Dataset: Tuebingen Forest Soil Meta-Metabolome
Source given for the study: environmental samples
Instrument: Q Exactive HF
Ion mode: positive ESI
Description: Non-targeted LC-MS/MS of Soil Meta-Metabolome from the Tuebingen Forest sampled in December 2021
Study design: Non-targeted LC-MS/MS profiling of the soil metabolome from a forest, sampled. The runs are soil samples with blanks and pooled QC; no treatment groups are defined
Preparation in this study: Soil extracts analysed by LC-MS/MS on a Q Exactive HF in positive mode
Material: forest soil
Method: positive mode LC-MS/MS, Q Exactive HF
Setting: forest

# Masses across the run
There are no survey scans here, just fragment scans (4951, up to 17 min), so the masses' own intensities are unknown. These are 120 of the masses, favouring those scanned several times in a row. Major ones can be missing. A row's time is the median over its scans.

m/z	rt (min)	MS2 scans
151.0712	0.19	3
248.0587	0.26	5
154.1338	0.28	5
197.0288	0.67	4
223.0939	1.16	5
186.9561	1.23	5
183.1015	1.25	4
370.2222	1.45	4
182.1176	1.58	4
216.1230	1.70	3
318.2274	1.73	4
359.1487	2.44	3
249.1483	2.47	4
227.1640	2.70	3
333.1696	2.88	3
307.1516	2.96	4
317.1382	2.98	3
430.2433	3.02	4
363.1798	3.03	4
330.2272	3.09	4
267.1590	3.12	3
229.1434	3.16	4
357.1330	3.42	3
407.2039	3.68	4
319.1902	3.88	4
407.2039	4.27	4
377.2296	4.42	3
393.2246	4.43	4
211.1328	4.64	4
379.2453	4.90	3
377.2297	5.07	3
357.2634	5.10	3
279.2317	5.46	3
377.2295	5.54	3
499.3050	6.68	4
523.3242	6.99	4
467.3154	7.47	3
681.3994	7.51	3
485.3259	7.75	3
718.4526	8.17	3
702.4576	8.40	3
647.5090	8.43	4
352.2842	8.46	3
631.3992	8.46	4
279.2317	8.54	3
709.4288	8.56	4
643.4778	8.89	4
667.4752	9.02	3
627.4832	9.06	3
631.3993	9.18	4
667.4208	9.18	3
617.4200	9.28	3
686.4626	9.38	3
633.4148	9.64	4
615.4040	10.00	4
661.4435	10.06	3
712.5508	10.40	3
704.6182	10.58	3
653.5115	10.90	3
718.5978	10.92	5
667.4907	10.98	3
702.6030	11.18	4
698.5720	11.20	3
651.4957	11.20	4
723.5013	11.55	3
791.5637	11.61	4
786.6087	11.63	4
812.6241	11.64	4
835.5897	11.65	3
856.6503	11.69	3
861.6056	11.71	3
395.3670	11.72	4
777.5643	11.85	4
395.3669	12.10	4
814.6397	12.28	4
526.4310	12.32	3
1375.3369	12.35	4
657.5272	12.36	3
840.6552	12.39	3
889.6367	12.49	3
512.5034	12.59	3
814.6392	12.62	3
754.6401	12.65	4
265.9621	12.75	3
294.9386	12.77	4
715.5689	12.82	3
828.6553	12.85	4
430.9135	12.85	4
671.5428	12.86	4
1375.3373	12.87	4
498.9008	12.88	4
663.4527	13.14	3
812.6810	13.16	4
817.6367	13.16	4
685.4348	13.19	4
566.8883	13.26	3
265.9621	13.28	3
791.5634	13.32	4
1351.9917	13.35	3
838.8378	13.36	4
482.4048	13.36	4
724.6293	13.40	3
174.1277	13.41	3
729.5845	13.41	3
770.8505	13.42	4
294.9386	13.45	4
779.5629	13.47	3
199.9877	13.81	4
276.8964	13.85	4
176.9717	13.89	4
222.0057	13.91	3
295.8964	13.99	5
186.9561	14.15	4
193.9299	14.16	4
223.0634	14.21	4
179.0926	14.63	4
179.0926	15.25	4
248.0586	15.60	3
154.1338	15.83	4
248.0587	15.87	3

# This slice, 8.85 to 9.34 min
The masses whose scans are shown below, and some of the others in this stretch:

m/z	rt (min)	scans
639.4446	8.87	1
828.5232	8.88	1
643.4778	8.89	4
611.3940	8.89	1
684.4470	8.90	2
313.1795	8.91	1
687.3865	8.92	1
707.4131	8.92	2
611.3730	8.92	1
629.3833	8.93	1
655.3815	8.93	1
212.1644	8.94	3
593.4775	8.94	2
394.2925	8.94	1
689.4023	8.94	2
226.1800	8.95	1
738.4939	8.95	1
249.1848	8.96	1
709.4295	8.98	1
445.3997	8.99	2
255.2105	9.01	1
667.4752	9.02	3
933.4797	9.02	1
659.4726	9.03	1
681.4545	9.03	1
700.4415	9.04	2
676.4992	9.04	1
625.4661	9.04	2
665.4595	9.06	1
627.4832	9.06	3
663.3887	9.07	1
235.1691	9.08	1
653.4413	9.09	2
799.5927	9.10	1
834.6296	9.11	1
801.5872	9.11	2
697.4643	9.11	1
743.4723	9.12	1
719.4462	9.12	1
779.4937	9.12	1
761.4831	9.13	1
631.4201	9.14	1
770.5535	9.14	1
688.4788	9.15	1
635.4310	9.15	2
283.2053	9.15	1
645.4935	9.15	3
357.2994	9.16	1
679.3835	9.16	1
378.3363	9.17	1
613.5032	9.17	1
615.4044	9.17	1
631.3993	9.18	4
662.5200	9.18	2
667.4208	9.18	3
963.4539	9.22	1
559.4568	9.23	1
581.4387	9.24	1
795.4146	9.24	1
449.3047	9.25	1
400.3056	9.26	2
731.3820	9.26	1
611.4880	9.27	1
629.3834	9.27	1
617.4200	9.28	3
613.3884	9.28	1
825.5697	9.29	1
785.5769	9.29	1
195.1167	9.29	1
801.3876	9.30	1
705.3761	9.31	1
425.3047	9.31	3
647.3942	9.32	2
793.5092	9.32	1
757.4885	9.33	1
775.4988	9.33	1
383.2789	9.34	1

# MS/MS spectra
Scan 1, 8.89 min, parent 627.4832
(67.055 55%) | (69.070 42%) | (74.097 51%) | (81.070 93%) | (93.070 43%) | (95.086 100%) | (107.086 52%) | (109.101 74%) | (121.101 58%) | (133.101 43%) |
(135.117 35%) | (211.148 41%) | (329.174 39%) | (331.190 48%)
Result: Low-mass fragments fit 109.101 C8H13+, 107.086 C8H11+, 95.086 C7H11+, 81.070 C6H9+, 74.097 C4H12N+. No confident formula. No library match.

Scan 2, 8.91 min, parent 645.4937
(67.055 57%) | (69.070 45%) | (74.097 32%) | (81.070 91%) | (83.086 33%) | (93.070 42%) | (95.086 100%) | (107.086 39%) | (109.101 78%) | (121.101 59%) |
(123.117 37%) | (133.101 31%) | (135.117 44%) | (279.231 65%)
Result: Low-mass fragments fit 109.101 C8H13+, 107.086 C8H11+, 95.086 C7H11+, 93.070 C7H9+, 81.070 C6H9+. No confident formula. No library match.

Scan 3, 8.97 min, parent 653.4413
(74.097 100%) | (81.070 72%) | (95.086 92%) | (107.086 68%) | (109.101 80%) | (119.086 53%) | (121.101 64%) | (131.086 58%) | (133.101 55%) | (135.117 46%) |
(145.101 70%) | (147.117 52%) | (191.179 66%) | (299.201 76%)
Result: Low-mass fragments fit 119.086 C9H11+, 109.101 C8H13+, 107.086 C8H11+, 95.086 C7H11+. No confident formula. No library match.

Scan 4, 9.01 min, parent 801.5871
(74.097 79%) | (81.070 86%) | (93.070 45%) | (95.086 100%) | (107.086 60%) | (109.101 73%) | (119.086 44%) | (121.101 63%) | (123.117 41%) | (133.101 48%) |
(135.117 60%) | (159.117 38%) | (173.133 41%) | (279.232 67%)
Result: Low-mass fragments fit 109.101 C8H13+, 107.086 C8H11+, 95.086 C7H11+, 81.070 C6H9+, 74.097 C4H12N+. No confident formula. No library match.

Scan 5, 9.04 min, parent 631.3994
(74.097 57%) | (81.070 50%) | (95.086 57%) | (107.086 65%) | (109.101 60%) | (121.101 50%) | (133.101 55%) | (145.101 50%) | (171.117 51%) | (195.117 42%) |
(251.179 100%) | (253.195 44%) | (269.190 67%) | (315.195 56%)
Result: Low-mass fragments fit 109.101 C8H13+, 107.086 C8H11+, 95.086 C7H11+, 81.070 C6H9+. No confident formula. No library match.

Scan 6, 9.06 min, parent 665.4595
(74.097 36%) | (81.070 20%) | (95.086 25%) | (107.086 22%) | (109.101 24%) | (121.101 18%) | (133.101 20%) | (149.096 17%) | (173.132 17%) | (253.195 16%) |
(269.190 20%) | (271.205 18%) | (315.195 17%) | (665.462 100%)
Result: Low-mass fragments fit 109.101 C8H13+, 107.086 C8H11+, 95.086 C7H11+, 81.070 C6H9+. No confident formula. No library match.

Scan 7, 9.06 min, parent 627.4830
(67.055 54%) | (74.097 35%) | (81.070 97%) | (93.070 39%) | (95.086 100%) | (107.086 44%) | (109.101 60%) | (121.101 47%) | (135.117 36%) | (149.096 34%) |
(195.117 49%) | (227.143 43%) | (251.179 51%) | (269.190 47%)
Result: Ion formula C36H67O8+; adduct and structure open. Confidence 0.90. Class: Fatty Acyls. A better scan would help confirm this.

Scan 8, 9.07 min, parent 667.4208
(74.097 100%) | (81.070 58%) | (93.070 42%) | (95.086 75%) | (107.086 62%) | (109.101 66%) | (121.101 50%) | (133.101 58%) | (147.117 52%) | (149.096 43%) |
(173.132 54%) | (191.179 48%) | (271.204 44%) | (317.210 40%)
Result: Low-mass fragments fit 109.101 C8H13+, 107.086 C8H11+, 95.086 C7H11+, 81.070 C6H9+, 74.097 C4H12N+. No confident formula. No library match.

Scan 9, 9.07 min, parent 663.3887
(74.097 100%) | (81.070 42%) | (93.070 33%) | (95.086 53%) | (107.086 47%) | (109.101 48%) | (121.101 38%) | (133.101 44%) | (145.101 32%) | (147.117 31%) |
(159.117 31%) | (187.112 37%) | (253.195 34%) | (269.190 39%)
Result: Low-mass fragments fit 109.101 C8H13+, 107.086 C8H11+, 95.086 C7H11+, 93.070 C7H9+, 81.070 C6H9+. No confident formula. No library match.

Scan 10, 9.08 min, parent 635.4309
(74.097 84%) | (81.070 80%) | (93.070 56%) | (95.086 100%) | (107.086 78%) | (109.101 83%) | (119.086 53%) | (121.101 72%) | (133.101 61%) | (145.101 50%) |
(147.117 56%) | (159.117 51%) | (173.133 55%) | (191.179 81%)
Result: Low-mass fragments fit 109.101 C8H13+, 107.086 C8H11+, 95.086 C7H11+, 93.070 C7H9+, 81.070 C6H9+. No confident formula. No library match.

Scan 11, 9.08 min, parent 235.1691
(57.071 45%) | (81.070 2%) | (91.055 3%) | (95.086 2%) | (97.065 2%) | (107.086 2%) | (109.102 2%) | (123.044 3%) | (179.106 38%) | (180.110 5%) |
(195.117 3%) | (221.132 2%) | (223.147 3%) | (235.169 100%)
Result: Neutral losses: C4H8 to 179.106. Assigned product ions: 179.106 C11H15O2+, 57.071 C4H9+. Likely 3,5-Ditert-butyl-4-hydroxybenzaldehyde, CC(C)(C)c1cc(C=O)cc(C(C)(C)C)c1O (C15H22O2, [M+H]+). Confidence 0.84.
Candidates for C15H22O2 [M+H]+, with the chance of each: 3,5-Ditert-butyl-4-hydroxybenzaldehyde, CC(C)(C)c1cc(C=O)cc(C(C)(C)C)c1O: 84%; 3,5-Di-tert-butylsalicylaldehyde, CC(C)(C)c1cc(C=O)c(O)c(C(C)(C)C)c1: 6%; something else: 10%

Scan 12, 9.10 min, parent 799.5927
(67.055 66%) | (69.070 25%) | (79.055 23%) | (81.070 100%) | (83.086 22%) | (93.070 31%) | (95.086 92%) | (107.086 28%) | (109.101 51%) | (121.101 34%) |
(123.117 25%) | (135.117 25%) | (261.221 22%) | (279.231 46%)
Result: Low-mass fragments fit 109.101 C8H13+, 107.086 C8H11+, 95.086 C7H11+, 93.070 C7H9+, 81.070 C6H9+. No confident formula. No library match.

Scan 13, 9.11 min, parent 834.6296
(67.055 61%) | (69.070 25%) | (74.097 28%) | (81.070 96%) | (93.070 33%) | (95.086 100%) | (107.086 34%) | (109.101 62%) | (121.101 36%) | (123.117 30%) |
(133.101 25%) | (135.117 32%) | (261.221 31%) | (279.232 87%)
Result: Low-mass fragments fit 109.101 C8H13+, 107.086 C8H11+, 95.086 C7H11+, 93.070 C7H9+, 81.070 C6H9+. No confident formula. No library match.

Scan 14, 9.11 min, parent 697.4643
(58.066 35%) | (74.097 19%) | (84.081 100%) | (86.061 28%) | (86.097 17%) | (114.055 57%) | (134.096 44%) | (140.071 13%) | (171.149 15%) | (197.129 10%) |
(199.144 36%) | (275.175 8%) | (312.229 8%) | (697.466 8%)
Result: Low-mass fragments fit 134.096 C9H12N+, 114.055 C5H8NO2+, 86.097 C5H12N+, 86.061 C4H8NO+, 84.081 C5H10N+. Often a marker: 86.097 (leucine or isoleucine immonium), 84.081 (lysine or pipecolate immonium); isomers are possible. No confident formula. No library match.

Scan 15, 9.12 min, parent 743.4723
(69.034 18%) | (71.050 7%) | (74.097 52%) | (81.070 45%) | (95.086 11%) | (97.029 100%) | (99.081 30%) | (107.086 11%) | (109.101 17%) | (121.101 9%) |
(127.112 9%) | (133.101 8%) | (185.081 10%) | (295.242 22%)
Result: Peaks explained: 99.081 C6H11O+, 97.029 C5H5O2+, 81.070 C6H9+. Ion formula probably C43H67O10+. Confidence 0.57.

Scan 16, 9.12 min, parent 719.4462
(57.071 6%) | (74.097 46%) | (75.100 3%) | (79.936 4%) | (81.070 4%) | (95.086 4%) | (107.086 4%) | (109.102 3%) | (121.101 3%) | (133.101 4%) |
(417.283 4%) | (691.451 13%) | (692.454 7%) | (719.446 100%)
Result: Low-mass fragments fit 109.102 C8H13+, 107.086 C8H11+, 95.086 C7H11+, 81.070 C6H9+, 74.097 C4H12N+. No confident formula. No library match.

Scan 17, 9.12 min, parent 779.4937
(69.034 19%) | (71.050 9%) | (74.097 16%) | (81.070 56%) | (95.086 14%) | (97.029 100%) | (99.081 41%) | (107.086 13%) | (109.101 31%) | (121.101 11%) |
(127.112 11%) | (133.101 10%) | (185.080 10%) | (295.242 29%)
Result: Assigned ions: 97.029 C5H5O2+, 81.070 C6H9+. Ion formula C43H71O12+; adduct and structure open. Confidence 0.94.

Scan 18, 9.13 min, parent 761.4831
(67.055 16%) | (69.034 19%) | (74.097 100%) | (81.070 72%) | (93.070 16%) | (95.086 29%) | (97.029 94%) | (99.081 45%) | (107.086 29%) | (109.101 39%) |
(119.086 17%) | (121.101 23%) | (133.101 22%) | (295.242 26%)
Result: Ion formula probably C43H69O11+. This ion alone may not settle the call. Confidence 0.84.

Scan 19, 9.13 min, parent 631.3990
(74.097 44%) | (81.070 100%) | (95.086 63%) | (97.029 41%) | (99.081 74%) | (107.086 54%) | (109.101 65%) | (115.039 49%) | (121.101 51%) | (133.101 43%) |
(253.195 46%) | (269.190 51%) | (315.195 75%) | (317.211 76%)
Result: Low-mass fragments fit 109.101 C8H13+, 107.086 C8H11+, 99.081 C6H11O+, 95.086 C7H11+, 81.070 C6H9+. No confident formula. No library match.

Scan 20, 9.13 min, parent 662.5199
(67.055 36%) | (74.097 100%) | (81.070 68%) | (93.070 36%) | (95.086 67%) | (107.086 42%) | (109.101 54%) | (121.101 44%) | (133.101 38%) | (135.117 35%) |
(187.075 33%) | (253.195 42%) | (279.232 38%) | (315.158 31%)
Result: Low-mass fragments fit 109.101 C8H13+, 107.086 C8H11+, 95.086 C7H11+, 93.070 C7H9+, 81.070 C6H9+. No confident formula. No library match.

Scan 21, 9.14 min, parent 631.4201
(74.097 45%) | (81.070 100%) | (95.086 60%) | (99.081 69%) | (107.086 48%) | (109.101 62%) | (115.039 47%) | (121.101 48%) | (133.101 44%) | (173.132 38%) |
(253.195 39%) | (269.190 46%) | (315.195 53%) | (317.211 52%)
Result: Ion formula probably C37H59O8+. Confidence 0.64.

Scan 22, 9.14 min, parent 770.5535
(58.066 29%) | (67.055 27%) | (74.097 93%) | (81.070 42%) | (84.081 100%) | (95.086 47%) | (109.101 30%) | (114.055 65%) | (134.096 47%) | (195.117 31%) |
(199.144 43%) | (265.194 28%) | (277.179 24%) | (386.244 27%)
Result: Low-mass fragments fit 134.096 C9H12N+, 114.055 C5H8NO2+, 95.086 C7H11+, 84.081 C5H10N+, 74.097 C4H12N+. Often a marker: 84.081 (lysine or pipecolate immonium); isomers are possible. No confident formula. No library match.

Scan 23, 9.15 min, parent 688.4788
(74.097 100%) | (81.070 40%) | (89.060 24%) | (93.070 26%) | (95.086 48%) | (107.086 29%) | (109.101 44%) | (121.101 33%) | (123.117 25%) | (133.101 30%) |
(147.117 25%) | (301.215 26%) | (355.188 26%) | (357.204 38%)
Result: Low-mass fragments fit 109.101 C8H13+, 107.086 C8H11+, 95.086 C7H11+, 81.070 C6H9+, 74.097 C4H12N+. No confident formula. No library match.

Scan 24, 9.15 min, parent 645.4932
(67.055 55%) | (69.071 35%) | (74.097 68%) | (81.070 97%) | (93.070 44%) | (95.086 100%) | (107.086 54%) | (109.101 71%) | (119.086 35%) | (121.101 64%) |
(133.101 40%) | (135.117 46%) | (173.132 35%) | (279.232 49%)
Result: Ion formula probably C36H69O9+. This ion alone may not settle the call. Confidence 0.84.

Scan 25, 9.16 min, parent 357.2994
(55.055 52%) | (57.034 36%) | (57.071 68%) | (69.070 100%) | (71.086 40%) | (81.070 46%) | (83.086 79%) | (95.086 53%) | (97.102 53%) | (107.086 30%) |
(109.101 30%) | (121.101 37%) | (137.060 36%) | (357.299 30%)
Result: Lipid MG 18:1 (C21H40O4, [M+H]+); chains and positions are not fixed. Confidence 0.96.

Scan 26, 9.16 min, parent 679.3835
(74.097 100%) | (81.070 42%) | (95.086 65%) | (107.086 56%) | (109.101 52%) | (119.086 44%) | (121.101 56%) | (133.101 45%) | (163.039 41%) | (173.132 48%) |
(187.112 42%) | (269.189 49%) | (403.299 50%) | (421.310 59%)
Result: Low-mass fragments fit 119.086 C9H11+, 109.101 C8H13+, 107.086 C8H11+, 95.086 C7H11+, 81.070 C6H9+. No confident formula. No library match.

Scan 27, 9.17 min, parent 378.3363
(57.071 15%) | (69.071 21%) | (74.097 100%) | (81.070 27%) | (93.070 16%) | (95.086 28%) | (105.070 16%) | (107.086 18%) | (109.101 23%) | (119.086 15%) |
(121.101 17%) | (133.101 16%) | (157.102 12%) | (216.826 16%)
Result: Ion formula C24H44NO2+; adduct and structure open. Confidence 1.00.

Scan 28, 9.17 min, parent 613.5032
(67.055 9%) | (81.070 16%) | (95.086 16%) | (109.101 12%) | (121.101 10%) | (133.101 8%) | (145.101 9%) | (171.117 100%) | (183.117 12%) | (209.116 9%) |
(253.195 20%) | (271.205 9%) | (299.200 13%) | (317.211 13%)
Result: Low-mass fragments fit 109.101 C8H13+, 95.086 C7H11+, 81.070 C6H9+. No confident formula. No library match.

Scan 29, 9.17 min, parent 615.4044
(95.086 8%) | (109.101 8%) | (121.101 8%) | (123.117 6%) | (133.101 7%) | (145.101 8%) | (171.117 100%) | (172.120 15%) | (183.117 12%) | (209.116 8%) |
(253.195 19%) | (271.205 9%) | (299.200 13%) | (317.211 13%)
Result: Ion formula probably C40H55O5+. This ion alone may not settle the call. Confidence 0.53.

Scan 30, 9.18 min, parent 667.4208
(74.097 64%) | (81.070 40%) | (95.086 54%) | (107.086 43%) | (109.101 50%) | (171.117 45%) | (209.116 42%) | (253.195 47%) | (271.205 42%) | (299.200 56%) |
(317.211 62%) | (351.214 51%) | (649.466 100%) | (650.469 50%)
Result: Ion formula probably C40H59O8+. This ion alone may not settle the call. Confidence 0.61.

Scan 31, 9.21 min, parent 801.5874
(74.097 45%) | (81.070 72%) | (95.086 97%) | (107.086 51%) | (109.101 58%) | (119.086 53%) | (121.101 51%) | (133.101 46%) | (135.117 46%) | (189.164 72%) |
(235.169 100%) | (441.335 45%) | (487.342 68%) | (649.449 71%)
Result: Low-mass fragments fit 119.086 C9H11+, 109.101 C8H13+, 107.086 C8H11+, 95.086 C7H11+, 81.070 C6H9+. No confident formula. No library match.

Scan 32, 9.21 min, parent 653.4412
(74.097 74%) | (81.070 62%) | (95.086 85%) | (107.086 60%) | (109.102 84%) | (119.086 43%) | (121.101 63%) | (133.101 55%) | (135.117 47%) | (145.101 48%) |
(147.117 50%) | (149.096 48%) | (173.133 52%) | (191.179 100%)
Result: Low-mass fragments fit 119.086 C9H11+, 109.102 C8H13+, 107.086 C8H11+, 95.086 C7H11+. No confident formula. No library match.

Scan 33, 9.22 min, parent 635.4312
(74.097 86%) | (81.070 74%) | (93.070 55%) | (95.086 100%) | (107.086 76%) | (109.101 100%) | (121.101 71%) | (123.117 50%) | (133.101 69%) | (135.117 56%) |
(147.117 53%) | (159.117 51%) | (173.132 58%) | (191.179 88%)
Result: Ion formula probably C31H64NaO11+. This ion alone may not settle the call. Confidence 0.56.

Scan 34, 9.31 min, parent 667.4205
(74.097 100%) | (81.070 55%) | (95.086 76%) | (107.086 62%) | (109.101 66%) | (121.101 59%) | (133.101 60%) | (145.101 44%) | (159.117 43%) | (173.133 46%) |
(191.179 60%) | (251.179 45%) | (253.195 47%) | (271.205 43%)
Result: Ion formula C40H59O8+; adduct and structure open. This ion alone may not settle the call. Confidence 0.93.

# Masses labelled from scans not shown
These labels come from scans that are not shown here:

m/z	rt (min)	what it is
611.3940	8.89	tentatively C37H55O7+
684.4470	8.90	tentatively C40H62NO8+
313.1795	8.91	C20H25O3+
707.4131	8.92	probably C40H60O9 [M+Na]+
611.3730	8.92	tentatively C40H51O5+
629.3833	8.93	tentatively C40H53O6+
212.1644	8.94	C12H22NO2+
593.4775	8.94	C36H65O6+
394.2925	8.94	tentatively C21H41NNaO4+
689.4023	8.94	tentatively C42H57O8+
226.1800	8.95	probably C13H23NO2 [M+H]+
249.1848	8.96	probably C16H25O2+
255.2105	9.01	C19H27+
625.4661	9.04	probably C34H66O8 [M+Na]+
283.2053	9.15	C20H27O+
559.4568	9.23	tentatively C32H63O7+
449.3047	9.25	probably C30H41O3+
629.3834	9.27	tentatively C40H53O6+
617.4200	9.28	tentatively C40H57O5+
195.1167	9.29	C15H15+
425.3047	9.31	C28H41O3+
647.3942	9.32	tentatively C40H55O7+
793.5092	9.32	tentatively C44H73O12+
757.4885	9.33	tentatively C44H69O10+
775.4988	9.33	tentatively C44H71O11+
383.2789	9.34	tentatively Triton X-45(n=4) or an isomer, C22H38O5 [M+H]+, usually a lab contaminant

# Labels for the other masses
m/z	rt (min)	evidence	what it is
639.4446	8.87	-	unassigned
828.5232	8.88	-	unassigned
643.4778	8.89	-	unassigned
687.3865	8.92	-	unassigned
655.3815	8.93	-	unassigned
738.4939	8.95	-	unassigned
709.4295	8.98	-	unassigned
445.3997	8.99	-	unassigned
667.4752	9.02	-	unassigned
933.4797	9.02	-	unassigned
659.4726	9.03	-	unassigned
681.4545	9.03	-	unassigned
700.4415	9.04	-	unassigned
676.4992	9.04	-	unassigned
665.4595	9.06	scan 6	unassigned
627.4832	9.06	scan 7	probably C36H67O8+
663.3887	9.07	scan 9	unassigned
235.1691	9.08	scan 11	likely 3,5-Ditert-butyl-4-hydroxybenzaldehyde, C15H22O2 [M+H]+, usually a lab contaminant
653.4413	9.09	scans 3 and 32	unassigned
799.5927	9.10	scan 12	unassigned
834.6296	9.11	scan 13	unassigned
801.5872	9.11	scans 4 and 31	unassigned
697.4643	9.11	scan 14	unassigned
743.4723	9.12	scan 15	tentatively C43H67O10+
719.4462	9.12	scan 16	unassigned
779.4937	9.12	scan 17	C43H71O12+
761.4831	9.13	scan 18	tentatively C43H69O11+
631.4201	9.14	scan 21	tentatively C37H59O8+
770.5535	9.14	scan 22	unassigned
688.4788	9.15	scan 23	unassigned
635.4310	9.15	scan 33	tentatively C31H64NaO11+
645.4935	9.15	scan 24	tentatively C36H69O9+
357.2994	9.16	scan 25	MG 18:1, C21H40O4 [M+H]+
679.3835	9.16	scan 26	unassigned
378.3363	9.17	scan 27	C24H44NO2+
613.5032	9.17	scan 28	unassigned
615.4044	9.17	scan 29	tentatively C40H55O5+
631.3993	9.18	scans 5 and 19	unassigned
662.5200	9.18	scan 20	unassigned
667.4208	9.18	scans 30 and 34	tentatively C40H59O8+
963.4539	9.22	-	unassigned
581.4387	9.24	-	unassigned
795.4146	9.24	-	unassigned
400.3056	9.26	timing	probably [M+NH4]+ of the molecule that gives 383.2789 (tentatively Triton X-45(n=4) or an isomer), usually a lab contaminant
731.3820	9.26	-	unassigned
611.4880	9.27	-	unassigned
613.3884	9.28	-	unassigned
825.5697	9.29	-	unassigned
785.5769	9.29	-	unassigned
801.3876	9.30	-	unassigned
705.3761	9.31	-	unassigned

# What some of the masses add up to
- At 9.34 min, 2 masses probably come from one molecule, tentatively Triton X-45(n=4) or an isomer (C22H38O5), usually a lab contaminant: 383.2789 [M+H]+ and 400.3056 [M+NH4]+.